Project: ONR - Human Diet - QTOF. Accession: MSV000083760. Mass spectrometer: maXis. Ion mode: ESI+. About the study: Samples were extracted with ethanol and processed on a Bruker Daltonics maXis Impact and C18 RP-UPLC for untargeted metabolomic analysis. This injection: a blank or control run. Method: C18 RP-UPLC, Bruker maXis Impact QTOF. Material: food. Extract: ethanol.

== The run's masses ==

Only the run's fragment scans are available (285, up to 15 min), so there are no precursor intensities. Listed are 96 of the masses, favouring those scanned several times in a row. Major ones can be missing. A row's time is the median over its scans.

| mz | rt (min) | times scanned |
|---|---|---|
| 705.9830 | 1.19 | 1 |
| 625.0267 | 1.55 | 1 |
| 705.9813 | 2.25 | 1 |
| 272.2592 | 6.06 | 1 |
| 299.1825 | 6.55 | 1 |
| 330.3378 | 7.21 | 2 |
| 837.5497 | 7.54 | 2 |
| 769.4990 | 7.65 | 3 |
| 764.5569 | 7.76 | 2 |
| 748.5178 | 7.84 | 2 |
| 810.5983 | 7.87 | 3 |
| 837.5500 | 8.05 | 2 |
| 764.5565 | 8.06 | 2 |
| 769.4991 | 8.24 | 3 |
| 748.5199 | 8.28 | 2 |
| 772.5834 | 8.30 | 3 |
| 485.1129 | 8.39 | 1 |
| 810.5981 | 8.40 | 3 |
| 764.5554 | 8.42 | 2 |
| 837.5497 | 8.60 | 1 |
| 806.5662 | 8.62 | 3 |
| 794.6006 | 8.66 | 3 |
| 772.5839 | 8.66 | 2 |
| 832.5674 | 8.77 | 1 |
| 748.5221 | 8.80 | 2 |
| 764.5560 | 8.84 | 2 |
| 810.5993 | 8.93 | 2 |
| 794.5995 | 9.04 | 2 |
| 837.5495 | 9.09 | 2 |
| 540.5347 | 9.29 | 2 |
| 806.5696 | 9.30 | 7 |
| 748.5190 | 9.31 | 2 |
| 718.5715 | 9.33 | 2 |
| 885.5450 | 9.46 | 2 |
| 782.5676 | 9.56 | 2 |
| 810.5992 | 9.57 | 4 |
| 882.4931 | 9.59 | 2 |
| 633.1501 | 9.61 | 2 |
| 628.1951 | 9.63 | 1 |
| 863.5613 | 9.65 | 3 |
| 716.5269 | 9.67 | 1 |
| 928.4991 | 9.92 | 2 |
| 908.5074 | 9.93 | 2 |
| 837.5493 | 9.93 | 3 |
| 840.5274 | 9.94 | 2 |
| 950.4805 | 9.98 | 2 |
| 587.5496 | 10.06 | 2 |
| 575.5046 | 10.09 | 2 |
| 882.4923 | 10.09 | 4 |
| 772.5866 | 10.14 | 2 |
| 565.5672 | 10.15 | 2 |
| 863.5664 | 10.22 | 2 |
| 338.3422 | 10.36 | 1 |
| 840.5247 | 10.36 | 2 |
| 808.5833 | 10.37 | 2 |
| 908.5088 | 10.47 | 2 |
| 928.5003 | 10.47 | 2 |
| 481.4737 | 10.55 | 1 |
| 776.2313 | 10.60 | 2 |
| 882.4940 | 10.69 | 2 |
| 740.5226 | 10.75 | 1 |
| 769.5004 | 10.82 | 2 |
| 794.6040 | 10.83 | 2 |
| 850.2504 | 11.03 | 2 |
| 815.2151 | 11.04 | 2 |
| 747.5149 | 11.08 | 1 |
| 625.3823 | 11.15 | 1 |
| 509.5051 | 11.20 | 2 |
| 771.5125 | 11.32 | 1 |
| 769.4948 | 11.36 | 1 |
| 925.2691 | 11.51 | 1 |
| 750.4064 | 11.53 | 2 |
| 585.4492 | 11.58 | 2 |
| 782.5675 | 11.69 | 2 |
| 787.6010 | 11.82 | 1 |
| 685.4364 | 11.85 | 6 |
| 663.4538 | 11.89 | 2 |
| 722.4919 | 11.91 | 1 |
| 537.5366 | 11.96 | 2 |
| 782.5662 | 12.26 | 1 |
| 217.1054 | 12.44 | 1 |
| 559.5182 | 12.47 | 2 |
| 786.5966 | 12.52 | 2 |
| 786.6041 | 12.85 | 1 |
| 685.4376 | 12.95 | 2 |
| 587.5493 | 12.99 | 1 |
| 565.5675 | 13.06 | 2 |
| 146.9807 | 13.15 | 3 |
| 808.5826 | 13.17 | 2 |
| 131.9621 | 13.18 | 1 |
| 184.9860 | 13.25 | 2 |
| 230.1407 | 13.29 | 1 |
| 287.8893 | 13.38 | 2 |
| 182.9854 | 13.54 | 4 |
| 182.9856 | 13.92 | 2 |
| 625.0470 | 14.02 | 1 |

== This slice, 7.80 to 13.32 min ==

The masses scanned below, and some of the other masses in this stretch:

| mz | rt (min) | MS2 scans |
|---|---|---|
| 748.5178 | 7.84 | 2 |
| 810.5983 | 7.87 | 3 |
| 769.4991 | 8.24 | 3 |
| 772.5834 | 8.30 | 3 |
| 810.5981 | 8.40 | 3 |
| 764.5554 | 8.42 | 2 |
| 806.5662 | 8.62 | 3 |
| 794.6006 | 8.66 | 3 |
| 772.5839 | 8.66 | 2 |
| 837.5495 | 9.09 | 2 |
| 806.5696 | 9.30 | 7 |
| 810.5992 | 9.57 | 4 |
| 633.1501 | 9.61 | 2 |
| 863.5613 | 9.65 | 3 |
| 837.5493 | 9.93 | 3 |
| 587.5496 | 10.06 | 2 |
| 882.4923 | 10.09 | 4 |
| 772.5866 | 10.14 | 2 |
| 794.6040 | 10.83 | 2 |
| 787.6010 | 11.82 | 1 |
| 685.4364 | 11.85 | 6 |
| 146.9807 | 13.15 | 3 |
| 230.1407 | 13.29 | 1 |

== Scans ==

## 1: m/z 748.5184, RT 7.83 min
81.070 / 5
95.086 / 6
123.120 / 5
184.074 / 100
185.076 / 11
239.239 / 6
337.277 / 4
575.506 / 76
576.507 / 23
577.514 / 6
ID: No confident match or formula.

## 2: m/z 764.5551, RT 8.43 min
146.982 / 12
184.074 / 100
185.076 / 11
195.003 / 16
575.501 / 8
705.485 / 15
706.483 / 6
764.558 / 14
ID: Tentative composition C42H80NNaO7P+.
Peak formulas, by exact mass:
- 764.558: C42H80NNaO7P+ precursor
- 705.485: C39H71NaO7P+ (loss of C3H9N)
- 195.003: C3H9NaO6P+
- 146.982: C2H5NaO4P+

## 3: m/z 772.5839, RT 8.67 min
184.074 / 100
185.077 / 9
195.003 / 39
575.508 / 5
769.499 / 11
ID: Tentative composition C43H83NO8P+.

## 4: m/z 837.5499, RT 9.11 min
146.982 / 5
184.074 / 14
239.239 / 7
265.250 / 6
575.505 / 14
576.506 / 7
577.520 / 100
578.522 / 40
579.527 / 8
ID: Likely formula C43H81O13P ([M+H]+, ion C43H82O13P+). Likely class: Glycerophospholipids. A better scan would help confirm this.
Peak formulas, by exact mass:
- 577.520: C37H69O4+
- 575.505: C37H67O4+

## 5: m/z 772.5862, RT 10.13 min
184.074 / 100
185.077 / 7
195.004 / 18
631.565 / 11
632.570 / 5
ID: Tentative composition C43H83NO8P+.
Peak formulas, by exact mass:
- 631.565: C41H75O4+

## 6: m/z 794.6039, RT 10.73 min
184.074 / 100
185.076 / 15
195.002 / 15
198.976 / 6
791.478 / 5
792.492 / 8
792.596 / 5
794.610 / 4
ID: Likely formula C46H84NO7P ([M+H]+, ion C46H85NO7P+). A better scan would help confirm this.

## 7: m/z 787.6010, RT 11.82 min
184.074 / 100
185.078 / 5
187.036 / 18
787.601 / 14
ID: Tentative composition C44H85NO8P+. What was isolated is the M+1 isotope of that ion.

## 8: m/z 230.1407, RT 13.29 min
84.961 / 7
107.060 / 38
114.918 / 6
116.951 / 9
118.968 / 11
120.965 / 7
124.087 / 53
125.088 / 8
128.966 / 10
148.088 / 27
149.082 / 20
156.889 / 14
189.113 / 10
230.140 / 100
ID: Tentative composition C12H16N5+. A better scan would help confirm this.
Peak formulas, by exact mass:
- 230.140: C12H16N5+ precursor
- 189.113: C10H13N4+ (loss of C2H3N)
- 149.082: C7H9N4+ (loss of C5H7N)
- 124.087: C6H10N3+
- 107.060: C6H7N2+

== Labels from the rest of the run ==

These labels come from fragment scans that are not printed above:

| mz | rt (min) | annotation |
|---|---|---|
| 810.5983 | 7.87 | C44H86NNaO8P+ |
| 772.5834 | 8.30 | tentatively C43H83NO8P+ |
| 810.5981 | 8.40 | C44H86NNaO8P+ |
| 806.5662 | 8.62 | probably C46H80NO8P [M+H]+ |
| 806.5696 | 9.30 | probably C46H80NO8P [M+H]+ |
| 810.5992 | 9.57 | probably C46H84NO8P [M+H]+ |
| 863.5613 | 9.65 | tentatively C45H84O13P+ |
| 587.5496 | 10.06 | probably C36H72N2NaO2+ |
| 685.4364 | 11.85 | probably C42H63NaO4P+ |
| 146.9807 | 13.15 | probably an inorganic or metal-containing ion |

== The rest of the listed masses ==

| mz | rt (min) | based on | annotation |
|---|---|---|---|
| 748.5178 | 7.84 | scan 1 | not assigned |
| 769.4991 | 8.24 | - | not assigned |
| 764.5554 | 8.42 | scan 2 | tentatively C42H80NNaO7P+ |
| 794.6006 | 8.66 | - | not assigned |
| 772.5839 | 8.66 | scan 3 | tentatively C43H83NO8P+ |
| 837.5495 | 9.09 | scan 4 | probably C43H81O13P [M+H]+ |
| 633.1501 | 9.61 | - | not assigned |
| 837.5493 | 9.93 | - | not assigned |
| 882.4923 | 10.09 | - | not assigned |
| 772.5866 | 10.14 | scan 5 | tentatively C43H83NO8P+ |
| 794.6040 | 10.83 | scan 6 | probably C46H84NO7P [M+H]+ |
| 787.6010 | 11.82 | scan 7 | perhaps an isotope peak of C44H85NO8P+ |
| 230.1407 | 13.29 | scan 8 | tentatively C12H16N5+ |